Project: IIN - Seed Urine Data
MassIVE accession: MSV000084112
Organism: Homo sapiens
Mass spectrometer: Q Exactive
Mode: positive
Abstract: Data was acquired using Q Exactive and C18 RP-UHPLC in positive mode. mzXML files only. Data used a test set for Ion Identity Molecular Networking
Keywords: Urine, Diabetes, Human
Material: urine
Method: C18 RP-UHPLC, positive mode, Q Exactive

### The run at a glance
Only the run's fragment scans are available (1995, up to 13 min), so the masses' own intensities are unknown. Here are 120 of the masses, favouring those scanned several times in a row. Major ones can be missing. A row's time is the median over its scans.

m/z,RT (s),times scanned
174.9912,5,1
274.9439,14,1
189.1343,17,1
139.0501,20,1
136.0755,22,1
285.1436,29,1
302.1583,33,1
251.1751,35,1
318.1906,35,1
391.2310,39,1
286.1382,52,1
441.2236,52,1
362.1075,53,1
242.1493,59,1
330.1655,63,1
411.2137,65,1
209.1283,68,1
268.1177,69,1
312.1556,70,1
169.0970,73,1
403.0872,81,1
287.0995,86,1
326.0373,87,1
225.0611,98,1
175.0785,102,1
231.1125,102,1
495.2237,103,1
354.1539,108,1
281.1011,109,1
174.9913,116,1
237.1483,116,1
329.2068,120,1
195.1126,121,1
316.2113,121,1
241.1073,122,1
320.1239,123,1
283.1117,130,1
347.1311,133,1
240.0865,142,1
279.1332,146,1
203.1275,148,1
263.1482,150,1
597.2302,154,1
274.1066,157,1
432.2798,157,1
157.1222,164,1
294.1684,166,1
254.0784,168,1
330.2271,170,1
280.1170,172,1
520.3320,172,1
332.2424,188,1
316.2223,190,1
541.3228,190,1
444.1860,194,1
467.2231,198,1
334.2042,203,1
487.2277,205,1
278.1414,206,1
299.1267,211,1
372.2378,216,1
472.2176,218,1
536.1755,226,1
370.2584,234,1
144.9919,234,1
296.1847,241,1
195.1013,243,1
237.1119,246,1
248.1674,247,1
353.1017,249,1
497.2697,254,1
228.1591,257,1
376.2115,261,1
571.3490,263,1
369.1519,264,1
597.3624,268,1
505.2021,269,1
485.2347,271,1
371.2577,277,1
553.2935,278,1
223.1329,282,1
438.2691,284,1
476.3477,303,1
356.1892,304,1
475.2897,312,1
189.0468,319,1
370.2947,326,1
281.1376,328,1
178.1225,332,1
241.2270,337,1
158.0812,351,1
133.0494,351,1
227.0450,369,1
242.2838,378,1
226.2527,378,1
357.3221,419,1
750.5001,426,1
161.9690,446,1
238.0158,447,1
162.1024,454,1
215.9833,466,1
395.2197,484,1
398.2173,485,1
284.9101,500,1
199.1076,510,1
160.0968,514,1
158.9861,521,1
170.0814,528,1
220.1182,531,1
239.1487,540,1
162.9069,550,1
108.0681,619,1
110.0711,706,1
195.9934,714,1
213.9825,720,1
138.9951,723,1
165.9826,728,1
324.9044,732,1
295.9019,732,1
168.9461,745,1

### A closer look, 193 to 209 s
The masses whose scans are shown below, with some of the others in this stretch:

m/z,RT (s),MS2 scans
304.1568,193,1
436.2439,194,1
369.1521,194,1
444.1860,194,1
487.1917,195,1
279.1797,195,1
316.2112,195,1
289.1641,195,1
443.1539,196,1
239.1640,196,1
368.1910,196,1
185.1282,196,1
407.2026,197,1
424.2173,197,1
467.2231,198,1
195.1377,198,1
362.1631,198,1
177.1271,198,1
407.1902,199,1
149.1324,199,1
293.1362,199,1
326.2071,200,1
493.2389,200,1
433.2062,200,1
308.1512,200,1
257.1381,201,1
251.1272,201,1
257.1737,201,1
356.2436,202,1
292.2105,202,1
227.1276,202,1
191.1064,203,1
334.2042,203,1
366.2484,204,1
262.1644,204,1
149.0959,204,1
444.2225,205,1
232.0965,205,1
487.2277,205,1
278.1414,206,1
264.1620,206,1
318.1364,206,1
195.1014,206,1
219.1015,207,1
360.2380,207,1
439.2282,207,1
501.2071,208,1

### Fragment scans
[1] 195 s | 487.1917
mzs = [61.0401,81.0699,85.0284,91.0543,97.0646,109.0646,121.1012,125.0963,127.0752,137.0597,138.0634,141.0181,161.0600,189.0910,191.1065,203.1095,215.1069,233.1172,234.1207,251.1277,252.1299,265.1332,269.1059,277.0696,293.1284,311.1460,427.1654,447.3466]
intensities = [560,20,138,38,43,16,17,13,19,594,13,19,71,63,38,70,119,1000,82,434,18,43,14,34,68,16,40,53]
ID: Ranked ion formulas (unconfirmed): C21H31N2O11+ 0.65. If C21H31N2O11+: assigned ions: 293.1284 C18H17N2O2+, 265.1332 C17H17N2O+, 251.1277 C14H19O4+, 233.1172 C14H17O3+, 215.1069 C14H15O2+, 189.0910 C12H13O2+, 161.0600 C10H9O2+, 137.0597 C8H9O2+, 97.0646 C6H9O+, 85.0284 C4H5O2+.

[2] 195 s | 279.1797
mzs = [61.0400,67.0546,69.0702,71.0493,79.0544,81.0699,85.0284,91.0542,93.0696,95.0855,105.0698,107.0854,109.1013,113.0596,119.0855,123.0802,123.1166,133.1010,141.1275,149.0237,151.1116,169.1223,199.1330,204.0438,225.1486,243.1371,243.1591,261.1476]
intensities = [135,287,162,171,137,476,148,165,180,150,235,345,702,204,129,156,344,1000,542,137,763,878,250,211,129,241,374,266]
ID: Ion C13H27O6+, likely [M+H]+ of C13H26O6; structure open. Confidence 0.93.
Peak formulas, by exact mass:
- 67.0546: C5H7+
- 69.0702: C5H9+
- 71.0493: C4H7O+
- 79.0544: C6H7+
- 81.0699: C6H9+
- 85.0284: C4H5O2+
- 91.0542: C7H7+
- 93.0696: C7H9+
- 95.0855: C7H11+
- 105.0698: C8H9+
- 107.0854: C8H11+
- 109.1013: C8H13+
- 113.0596: C6H9O2+
- 119.0855: C9H11+
- 123.0802: C8H11O+
- 123.1166: C9H15+
- 133.1010: C10H13+
- 141.1275: C9H17O+
- 151.1116: C10H15O+
- 169.1223: C10H17O2+
- 199.1330: C11H19O3+
- 225.1486: C13H21O3+ loss of 3 H2O
- 243.1591: C13H23O4+ loss of 2 H2O

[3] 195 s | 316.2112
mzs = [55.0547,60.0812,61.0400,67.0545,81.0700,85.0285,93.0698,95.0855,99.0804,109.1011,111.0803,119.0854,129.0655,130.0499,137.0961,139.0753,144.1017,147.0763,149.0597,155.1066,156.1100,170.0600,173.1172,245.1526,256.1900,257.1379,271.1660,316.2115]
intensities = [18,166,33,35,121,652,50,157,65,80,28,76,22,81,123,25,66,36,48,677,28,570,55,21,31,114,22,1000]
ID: Lipid: CAR 9:1;O (C16H29NO5, [M+H]+).
Peak formulas, by exact mass:
- 60.0812: C3H10N+
- 67.0545: C5H7+
- 81.0700: C6H9+
- 85.0285: C4H5O2+
- 93.0698: C7H9+
- 95.0855: C7H11+
- 99.0804: C6H11O+
- 109.1011: C8H13+
- 111.0803: C7H11O+
- 119.0854: C9H11+
- 130.0499: C5H8NO3+
- 137.0961: C9H13O+
- 144.1017: C7H14NO2+
- 149.0597: C9H9O2+
- 155.1066: C9H15O2+
- 173.1172: C9H17O3+
- 256.1900: C14H26NO3+ loss of C2H4O2
- 257.1379: C13H21O5+ loss of C3H9N
- 316.2115: C16H30NO5+ (precursor)

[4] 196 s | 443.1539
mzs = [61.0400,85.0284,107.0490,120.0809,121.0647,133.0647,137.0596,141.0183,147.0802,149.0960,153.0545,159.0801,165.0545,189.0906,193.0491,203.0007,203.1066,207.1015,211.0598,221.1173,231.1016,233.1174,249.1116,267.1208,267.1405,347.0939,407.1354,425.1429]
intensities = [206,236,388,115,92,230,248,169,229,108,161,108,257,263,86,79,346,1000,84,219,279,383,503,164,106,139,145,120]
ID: Neutral losses: H2O to 425.1429. Small ions: 153.0545 C8H9O3+, 149.0960 C10H13O+, 141.0183 C6H5O4+, 121.0647 C8H9O+, 120.0809 C8H10N+, 107.0490 C7H7O+, 85.0284 C4H5O2+.

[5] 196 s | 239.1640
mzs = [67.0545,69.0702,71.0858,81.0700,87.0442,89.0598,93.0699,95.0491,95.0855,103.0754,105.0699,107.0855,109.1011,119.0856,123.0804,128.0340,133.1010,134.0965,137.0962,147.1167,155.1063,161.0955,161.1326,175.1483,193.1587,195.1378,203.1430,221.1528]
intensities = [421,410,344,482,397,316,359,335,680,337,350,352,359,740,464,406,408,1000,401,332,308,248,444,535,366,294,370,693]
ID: The ion is C14H23O3+. Confidence 1.00.
Peak formulas, by exact mass:
- 67.0545: C5H7+
- 69.0702: C5H9+
- 71.0858: C5H11+
- 81.0700: C6H9+
- 87.0442: C4H7O2+
- 93.0699: C7H9+
- 95.0491: C6H7O+
- 95.0855: C7H11+
- 103.0754: C5H11O2+
- 105.0699: C8H9+
- 107.0855: C8H11+
- 109.1011: C8H13+
- 119.0856: C9H11+
- 123.0804: C8H11O+
- 133.1010: C10H13+
- 137.0962: C9H13O+
- 147.1167: C11H15+ loss of C3H8O3
- 155.1063: C9H15O2+ loss of C5H8O
- 161.0955: C11H13O+
- 161.1326: C12H17+ loss of C2H6O3
- 175.1483: C13H19+ loss of CH2O2 + H2O
- 193.1587: C13H21O+ loss of CH2O2
- 195.1378: C12H19O2+ loss of C2H4O
- 203.1430: C14H19O+ loss of 2 H2O
- 221.1528: C14H21O2+ loss of H2O

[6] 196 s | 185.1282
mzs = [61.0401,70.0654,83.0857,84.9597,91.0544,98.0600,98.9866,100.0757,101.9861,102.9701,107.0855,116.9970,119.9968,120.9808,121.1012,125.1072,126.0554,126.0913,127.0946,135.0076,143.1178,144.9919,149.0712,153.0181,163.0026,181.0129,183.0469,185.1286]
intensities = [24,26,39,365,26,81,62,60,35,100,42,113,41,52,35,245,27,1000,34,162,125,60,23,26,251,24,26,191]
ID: Ion C9H17N2O2+, likely [M+H]+ of C9H16N2O2; structure open. Confidence 0.76.
Ranked candidates for C9H16N2O2 [M+H]+:
- 0.46 N-[3-(2-oxopyrrolidin-1-yl)propyl]acetamide, CC(=O)NCCCN1CCCC1=O
- 0.54 not listed
Peak formulas, by exact mass:
- 98.0600: C5H8NO+ loss of C4H9NO
- 100.0757: C5H10NO+ loss of C4H7NO
- 107.0855: C8H11+ loss of CH6N2O2
- 125.1072: C7H13N2+ loss of C2H4O2
- 126.0913: C7H12NO+ loss of C2H5NO
- 143.1178: C7H15N2O+ loss of C2H2O
- 185.1286: C9H17N2O2+ (precursor)

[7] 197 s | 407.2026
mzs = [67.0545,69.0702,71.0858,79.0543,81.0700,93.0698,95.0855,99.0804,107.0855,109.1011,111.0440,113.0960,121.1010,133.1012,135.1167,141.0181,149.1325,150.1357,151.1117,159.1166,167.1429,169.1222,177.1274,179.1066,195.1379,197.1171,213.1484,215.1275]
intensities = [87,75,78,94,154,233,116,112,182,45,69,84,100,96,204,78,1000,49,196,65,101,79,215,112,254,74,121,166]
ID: Best ion formula, uncertain: C20H32NaO7+. This ion alone may not settle the call. Confidence 0.58.
Peak formulas, by exact mass:
- 67.0545: C5H7+
- 69.0702: C5H9+
- 71.0858: C5H11+
- 79.0543: C6H7+
- 81.0700: C6H9+
- 93.0698: C7H9+
- 95.0855: C7H11+
- 99.0804: C6H11O+
- 107.0855: C8H11+
- 109.1011: C8H13+
- 111.0440: C6H7O2+
- 113.0960: C7H13O+
- 121.1010: C9H13+
- 133.1012: C10H13+
- 135.1167: C10H15+
- 141.0181: C6H5O4+
- 149.1325: C11H17+
- 151.1117: C10H15O+
- 159.1166: C12H15+
- 167.1429: C11H19O+
- 169.1222: C10H17O2+
- 177.1274: C12H17O+
- 179.1066: C11H15O2+
- 195.1379: C12H19O2+
- 197.1171: C11H17O3+
- 213.1484: C12H21O3+
- 215.1275: C11H19O4+

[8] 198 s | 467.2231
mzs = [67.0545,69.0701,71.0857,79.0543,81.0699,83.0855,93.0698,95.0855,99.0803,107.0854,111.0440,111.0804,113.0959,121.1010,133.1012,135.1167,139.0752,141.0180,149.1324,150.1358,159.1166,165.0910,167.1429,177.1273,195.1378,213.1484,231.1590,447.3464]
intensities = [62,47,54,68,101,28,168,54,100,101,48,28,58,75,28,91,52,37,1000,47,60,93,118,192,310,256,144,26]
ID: Best ion formula, uncertain: C19H35N2O11+. Confidence 0.77.
Peak formulas, by exact mass:
- 67.0545: C5H7+
- 69.0701: C5H9+
- 71.0857: C5H11+
- 79.0543: C6H7+
- 81.0699: C6H9+
- 93.0698: C7H9+
- 95.0855: C7H11+
- 99.0803: C6H11O+
- 107.0854: C8H11+
- 111.0440: C6H7O2+
- 113.0959: C7H13O+
- 121.1010: C9H13+
- 135.1167: C10H15+
- 139.0752: C8H11O2+
- 149.1324: C11H17+
- 159.1166: C12H15+
- 165.0910: C10H13O2+
- 167.1429: C11H19O+
- 177.1273: C12H17O+
- 195.1378: C12H19O2+
- 213.1484: C12H21O3+
- 231.1590: C12H23O4+

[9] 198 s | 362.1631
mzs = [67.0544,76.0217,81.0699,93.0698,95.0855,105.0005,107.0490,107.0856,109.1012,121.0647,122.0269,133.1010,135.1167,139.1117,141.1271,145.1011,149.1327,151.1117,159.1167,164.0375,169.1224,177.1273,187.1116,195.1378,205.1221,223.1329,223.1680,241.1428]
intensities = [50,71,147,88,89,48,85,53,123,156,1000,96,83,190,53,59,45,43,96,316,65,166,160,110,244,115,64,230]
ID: Ion C16H28NO6S+, likely [M+H]+ of C16H27NO6S; structure open. Confidence 0.89.
Peak formulas, by exact mass:
- 67.0544: C5H7+
- 76.0217: C2H6NS+
- 81.0699: C6H9+
- 93.0698: C7H9+
- 95.0855: C7H11+
- 105.0005: C3H5O2S+
- 107.0490: C7H7O+
- 107.0856: C8H11+
- 109.1012: C8H13+
- 121.0647: C8H9O+
- 122.0269: C3H8NO2S+
- 133.1010: C10H13+
- 135.1167: C10H15+
- 139.1117: C9H15O+
- 141.1271: C9H17O+
- 145.1011: C11H13+
- 149.1327: C11H17+
- 151.1117: C10H15O+
- 159.1167: C12H15+
- 164.0375: C5H10NO3S+
- 169.1224: C10H17O2+
- 177.1273: C12H17O+
- 187.1116: C13H15O+
- 195.1378: C12H19O2+
- 205.1221: C13H17O2+
- 223.1329: C13H19O3+
- 241.1428: C13H21O4+

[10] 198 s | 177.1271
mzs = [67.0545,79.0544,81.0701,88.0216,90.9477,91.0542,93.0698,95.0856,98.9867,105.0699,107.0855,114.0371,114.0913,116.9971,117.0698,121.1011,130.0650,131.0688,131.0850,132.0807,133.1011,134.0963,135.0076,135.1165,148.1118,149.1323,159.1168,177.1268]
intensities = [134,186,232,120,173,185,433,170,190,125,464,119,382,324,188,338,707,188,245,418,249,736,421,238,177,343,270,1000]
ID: The ion is C12H17O+.

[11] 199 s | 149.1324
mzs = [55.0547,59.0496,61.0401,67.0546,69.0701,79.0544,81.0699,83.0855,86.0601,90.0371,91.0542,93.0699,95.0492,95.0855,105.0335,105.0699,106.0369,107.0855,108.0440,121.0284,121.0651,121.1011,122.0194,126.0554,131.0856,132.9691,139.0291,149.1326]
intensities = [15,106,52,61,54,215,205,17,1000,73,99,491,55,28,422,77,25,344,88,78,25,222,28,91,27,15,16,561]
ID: The ion is C11H17+.

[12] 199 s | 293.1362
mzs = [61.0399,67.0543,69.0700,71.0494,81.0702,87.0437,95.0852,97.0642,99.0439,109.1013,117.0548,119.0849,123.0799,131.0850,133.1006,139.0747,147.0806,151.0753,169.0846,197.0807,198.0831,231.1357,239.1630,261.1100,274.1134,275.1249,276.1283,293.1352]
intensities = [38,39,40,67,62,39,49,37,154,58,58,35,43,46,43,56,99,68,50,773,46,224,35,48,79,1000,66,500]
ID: Best ion formula, uncertain: C14H22NaO5+. This ion alone may not settle the call. Confidence 0.71.
Peak formulas, by exact mass:
- 71.0494: C4H7O+
- 81.0702: C6H9+
- 95.0852: C7H11+
- 99.0439: C5H7O2+
- 109.1013: C8H13+
- 117.0548: C5H9O3+
- 123.0799: C8H11O+
- 131.0850: C10H11+
- 133.1006: C10H13+
- 139.0747: C8H11O2+
- 147.0806: C10H11O+
- 151.0753: C9H11O2+
- 197.0807: C10H13O4+ loss of C4H9NaO
- 231.1357: C13H20NaO2+ loss of CH2O3
- 261.1100: C13H18NaO4+ loss of CH4O
- 275.1249: C14H20NaO4+ loss of H2O
- 293.1352: C14H22NaO5+ (precursor)

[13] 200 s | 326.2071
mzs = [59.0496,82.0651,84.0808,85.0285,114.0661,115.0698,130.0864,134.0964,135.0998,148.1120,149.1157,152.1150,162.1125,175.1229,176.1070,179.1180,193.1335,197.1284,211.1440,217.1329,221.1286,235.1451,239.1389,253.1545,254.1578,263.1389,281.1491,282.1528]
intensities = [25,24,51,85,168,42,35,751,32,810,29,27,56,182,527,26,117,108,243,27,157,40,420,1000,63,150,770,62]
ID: Best ion formula, uncertain: C16H28N3O4+. Confidence 0.59.
Peak formulas, by exact mass:
- 84.0808: C5H10N+
- 85.0285: C4H5O2+
- 114.0661: C4H8N3O+
- 134.0964: C9H12N+
- 148.1120: C10H14N+
- 162.1125: C7H16NO3+
- 175.1229: C11H15N2+
- 176.1070: C11H14NO+
- 193.1335: C11H17N2O+
- 197.1284: C10H17N2O2+
- 211.1440: C11H19N2O2+
- 221.1286: C12H17N2O2+
- 235.1451: C13H19N2O2+ loss of C3H9NO2
- 239.1389: C12H19N2O3+ loss of C4H9NO
- 253.1545: C13H21N2O3+ loss of C3H7NO
- 263.1389: C14H19N2O3+
- 281.1491: C14H21N2O4+ loss of C2H7N

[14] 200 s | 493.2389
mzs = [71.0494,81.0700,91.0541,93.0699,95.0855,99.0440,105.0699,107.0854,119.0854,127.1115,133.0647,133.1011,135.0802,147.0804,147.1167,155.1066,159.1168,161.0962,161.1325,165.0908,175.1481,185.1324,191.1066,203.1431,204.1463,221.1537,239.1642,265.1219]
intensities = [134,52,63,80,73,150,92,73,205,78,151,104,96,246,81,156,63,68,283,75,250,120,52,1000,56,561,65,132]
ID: Ranked ion formulas (unconfirmed): C21H37N2O11+ 0.55. If C21H37N2O11+: assigned ions: 265.1219 C18H17O2+, 239.1642 C14H23O3+, 221.1537 C14H21O2+, 203.1431 C14H19O+, 191.1066 C12H15O2+, 185.1324 C14H17+, 175.1481 C13H19+, 165.0908 C10H13O2+, 161.1325 C12H17+, 161.0962 C11H13O+, 159.1168 C12H15+, 155.1066 C9H15O2+, 147.1167 C11H15+, 147.0804 C10H11O+, 135.0802 C9H11O+, 133.1011 C10H13+, 133.0647 C9H9O+, 127.1115 C8H15O+, 119.0854 C9H11+, 107.0854 C8H11+, 105.0699 C8H9+, 99.0440 C5H7O2+, 95.0855 C7H11+, 93.0699 C7H9+, 91.0541 C7H7+, 81.0700 C6H9+, 71.0494 C4H7O+.

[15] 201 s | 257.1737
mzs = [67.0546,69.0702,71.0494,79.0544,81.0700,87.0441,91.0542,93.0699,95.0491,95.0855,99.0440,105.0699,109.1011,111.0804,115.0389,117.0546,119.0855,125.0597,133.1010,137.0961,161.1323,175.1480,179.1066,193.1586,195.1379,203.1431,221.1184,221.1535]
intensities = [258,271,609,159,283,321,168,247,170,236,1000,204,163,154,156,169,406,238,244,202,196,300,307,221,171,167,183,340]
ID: The ion is C14H25O4+. This scan alone may not settle the call. Confidence 0.96.
Peak formulas, by exact mass:
- 67.0546: C5H7+
- 69.0702: C5H9+
- 71.0494: C4H7O+
- 79.0544: C6H7+
- 81.0700: C6H9+
- 87.0441: C4H7O2+
- 91.0542: C7H7+
- 93.0699: C7H9+
- 95.0491: C6H7O+
- 95.0855: C7H11+
- 99.0440: C5H7O2+
- 105.0699: C8H9+
- 109.1011: C8H13+
- 111.0804: C7H11O+
- 115.0389: C5H7O3+
- 117.0546: C5H9O3+
- 119.0855: C9H11+
- 125.0597: C7H9O2+
- 133.1010: C10H13+
- 137.0961: C9H13O+
- 161.1323: C12H17+
- 175.1480: C13H19+
- 179.1066: C11H15O2+
- 193.1586: C13H21O+ loss of CH2O2 + H2O
- 195.1379: C12H19O2+ loss of C2H6O2
- 203.1431: C14H19O+ loss of 3 H2O
- 221.1535: C14H21O2+ loss of 2 H2O

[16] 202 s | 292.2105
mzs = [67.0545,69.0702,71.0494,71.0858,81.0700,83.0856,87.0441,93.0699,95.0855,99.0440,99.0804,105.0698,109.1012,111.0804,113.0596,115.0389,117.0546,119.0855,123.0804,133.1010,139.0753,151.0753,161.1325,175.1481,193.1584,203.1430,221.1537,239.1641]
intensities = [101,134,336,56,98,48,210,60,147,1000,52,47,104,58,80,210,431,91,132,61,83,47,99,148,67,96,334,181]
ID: A weak lead: FA 14:1;O3, C14H26O5, [M+NH4]+. Confidence 0.72.
Peak formulas, by exact mass:
- 67.0545: C5H7+
- 69.0702: C5H9+
- 71.0494: C4H7O+
- 71.0858: C5H11+
- 81.0700: C6H9+
- 83.0856: C6H11+
- 87.0441: C4H7O2+
- 93.0699: C7H9+
- 95.0855: C7H11+
- 99.0440: C5H7O2+
- 99.0804: C6H11O+
- 105.0698: C8H9+
- 109.1012: C8H13+
- 111.0804: C7H11O+
- 113.0596: C6H9O2+
- 115.0389: C5H7O3+
- 117.0546: C5H9O3+
- 119.0855: C9H11+
- 123.0804: C8H11O+
- 133.1010: C10H13+
- 139.0753: C8H11O2+
- 151.0753: C9H11O2+
- 161.1325: C12H17+
- 175.1481: C13H19+
- 193.1584: C13H21O+
- 203.1430: C14H19O+
- 221.1537: C14H21O2+
- 239.1641: C14H23O3+ loss of 2 H2O + NH3

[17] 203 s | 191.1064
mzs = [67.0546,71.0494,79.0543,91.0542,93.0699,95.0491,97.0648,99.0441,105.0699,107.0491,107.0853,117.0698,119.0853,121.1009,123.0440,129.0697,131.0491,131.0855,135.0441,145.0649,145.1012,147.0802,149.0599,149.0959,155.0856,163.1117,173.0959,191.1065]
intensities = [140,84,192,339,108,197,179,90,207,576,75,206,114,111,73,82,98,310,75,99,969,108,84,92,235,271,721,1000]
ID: The ion is C12H15O2+. Confidence 1.00.
Peak formulas, by exact mass:
- 67.0546: C5H7+
- 71.0494: C4H7O+
- 79.0543: C6H7+
- 91.0542: C7H7+
- 93.0699: C7H9+ loss of C5H6O2
- 95.0491: C6H7O+ loss of C6H8O
- 97.0648: C6H9O+ loss of C6H6O
- 99.0441: C5H7O2+ loss of C7H8
- 105.0699: C8H9+ loss of C4H6O2
- 107.0491: C7H7O+ loss of C5H8O
- 107.0853: C8H11+ loss of C4H4O2
- 117.0698: C9H9+ loss of C3H6O2
- 119.0853: C9H11+ loss of C3H4O2
- 121.1009: C9H13+ loss of C3H2O2
- 123.0440: C7H7O2+ loss of C5H8
- 129.0697: C10H9+ loss of C2H6O2
- 131.0491: C9H7O+ loss of C3H8O
- 131.0855: C10H11+ loss of C2H4O2
- 135.0441: C8H7O2+ loss of C4H8
- 145.0649: C10H9O+ loss of C2H6O
- 145.1012: C11H13+ loss of CH2O2
- 147.0802: C10H11O+ loss of C2H4O
- 149.0599: C9H9O2+ loss of C3H6
- 149.0959: C10H13O+ loss of C2H2O
- 155.0856: C12H11+ loss of 2 H2O
- 163.1117: C11H15O+ loss of CO
- 173.0959: C12H13O+ loss of H2O
- 191.1065: C12H15O2+ (precursor)

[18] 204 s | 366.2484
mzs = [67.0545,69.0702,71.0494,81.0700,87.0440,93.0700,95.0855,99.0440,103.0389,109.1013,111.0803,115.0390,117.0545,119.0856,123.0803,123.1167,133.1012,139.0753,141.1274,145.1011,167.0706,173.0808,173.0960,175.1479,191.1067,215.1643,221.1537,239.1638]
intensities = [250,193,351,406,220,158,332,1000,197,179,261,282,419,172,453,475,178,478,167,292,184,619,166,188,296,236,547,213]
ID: Best ion formula, uncertain: C17H36NO7+. Confidence 0.57.
Ranked candidates for C17H32O7 [M+NH4]+:
- 0.08 bhas#18, CC(CCCCCCC(O)CC(=O)O)OC1OC(C)C(O)CC1O
- 0.03 bhos#18, CC1OC(OCCCCCCCCC(O)CC(=O)O)C(O)CC1O
- 0.89 not listed
Peak formulas, by exact mass:
- 67.0545: C5H7+
- 69.0702: C5H9+
- 71.0494: C4H7O+
- 81.0700: C6H9+
- 87.0440: C4H7O2+
- 93.0700: C7H9+
- 95.0855: C7H11+
- 99.0440: C5H7O2+
- 103.0389: C4H7O3+
- 109.1013: C8H13+
- 111.0803: C7H11O+
- 115.0390: C5H7O3+
- 117.0545: C5H9O3+
- 119.0856: C9H11+
- 123.0803: C8H11O+
- 123.1167: C9H15+
- 133.1012: C10H13+
- 139.0753: C8H11O2+
- 141.1274: C9H17O+
- 145.1011: C11H13+
- 167.0706: C9H11O3+
- 173.0808: C8H13O4+
- 173.0960: C12H13O+
- 175.1479: C13H19+
- 191.1067: C12H15O2+
- 215.1643: C12H23O3+
- 221.1537: C14H21O2+
- 239.1638: C14H23O3+

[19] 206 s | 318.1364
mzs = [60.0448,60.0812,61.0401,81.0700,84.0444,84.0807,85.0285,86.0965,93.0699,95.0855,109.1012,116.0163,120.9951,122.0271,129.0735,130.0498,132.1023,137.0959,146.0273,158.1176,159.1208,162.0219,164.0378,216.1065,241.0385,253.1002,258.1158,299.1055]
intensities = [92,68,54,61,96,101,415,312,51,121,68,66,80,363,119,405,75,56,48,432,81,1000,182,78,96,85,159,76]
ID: Best ion formula, uncertain: C14H24NO5S+. This ion alone may not settle the call. Confidence 0.59.
Peak formulas, by exact mass:
- 60.0448: C2H6NO+
- 60.0812: C3H10N+
- 81.0700: C6H9+
- 84.0444: C4H6NO+
- 84.0807: C5H10N+
- 85.0285: C4H5O2+
- 86.0965: C5H12N+
- 93.0699: C7H9+
- 95.0855: C7H11+
- 109.1012: C8H13+
- 116.0163: C4H6NOS+
- 120.9951: C3H5O3S+
- 122.0271: C3H8NO2S+
- 129.0735: C7H13S+
- 130.0498: C5H8NO3+
- 132.1023: C6H14NO2+
- 137.0959: C9H13O+
- 146.0273: C5H8NO2S+
- 158.1176: C8H16NO2+
- 162.0219: C5H8NO3S+
- 164.0378: C5H10NO3S+
- 258.1158: C12H20NO3S+ loss of C2H4O2

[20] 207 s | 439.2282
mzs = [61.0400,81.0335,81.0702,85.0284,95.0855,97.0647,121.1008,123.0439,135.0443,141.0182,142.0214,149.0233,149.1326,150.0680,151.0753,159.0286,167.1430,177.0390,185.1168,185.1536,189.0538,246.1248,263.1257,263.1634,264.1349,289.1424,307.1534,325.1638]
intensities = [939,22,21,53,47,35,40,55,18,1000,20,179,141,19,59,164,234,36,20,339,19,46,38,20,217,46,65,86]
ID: Small ions: 167.1430 C11H19O+, 149.1326 C11H17+, 123.0439 C7H7O2+, 85.0284 C4H5O2+.

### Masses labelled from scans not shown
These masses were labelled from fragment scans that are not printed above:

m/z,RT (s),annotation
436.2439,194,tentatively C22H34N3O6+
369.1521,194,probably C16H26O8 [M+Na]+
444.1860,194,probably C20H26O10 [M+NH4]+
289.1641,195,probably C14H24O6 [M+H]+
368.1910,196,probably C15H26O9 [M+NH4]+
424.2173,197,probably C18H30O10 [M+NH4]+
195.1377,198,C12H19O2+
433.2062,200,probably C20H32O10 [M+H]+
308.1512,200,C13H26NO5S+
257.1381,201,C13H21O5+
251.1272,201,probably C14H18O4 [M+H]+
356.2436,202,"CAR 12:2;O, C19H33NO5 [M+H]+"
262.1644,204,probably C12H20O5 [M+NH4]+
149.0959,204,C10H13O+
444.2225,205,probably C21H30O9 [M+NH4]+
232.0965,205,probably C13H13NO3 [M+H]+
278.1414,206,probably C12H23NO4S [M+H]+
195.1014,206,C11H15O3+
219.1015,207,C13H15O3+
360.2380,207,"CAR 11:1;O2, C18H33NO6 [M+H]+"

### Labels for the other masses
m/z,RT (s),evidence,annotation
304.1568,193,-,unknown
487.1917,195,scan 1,unknown
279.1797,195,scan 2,probably C13H26O6 [M+H]+
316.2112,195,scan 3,"CAR 9:1;O, C16H29NO5 [M+H]+"
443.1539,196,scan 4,unknown
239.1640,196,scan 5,C14H23O3+
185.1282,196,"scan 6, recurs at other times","probably C9H16N2O2 [M+H]+ (perhaps background, or a peak's tail)"
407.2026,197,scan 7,tentatively C20H32NaO7+
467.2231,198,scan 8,tentatively C19H35N2O11+
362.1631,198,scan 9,probably C16H27NO6S [M+H]+
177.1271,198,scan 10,probably C12H17O+
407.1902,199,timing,probably [M+H]+ of the molecule that gives 424.2173 (C18H30O10)
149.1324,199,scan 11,probably C11H17+
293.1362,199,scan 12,tentatively C14H22NaO5+
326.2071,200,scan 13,tentatively C16H28N3O4+
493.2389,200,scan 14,unknown
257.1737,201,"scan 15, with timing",probably [M+H-H2O]+ of the molecule that gives 292.2105 (tentatively FA 14:1;O3)
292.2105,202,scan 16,"tentatively FA 14:1;O3, C14H26O5 [M+NH4]+"
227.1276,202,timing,probably [M+H-H2O]+ of the molecule that gives 262.1644 (C12H20O5)
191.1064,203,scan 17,C12H15O2+
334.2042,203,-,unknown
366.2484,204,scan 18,tentatively C17H36NO7+
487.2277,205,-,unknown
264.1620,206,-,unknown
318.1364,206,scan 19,tentatively C14H24NO5S+
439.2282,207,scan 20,unknown
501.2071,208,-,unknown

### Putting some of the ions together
- At 197 s, 2 masses probably come from one molecule, C18H30O10: 424.2173 [M+NH4]+ and 407.1902 [M+H]+.
- At 202 s, 2 masses probably come from one molecule, tentatively FA 14:1;O3 (C14H26O5): 292.2105 [M+NH4]+ and 257.1737 [M+H-H2O]+.
- At 204 s, 2 masses probably come from one molecule, C12H20O5: 262.1644 [M+NH4]+ and 227.1276 [M+H-H2O]+.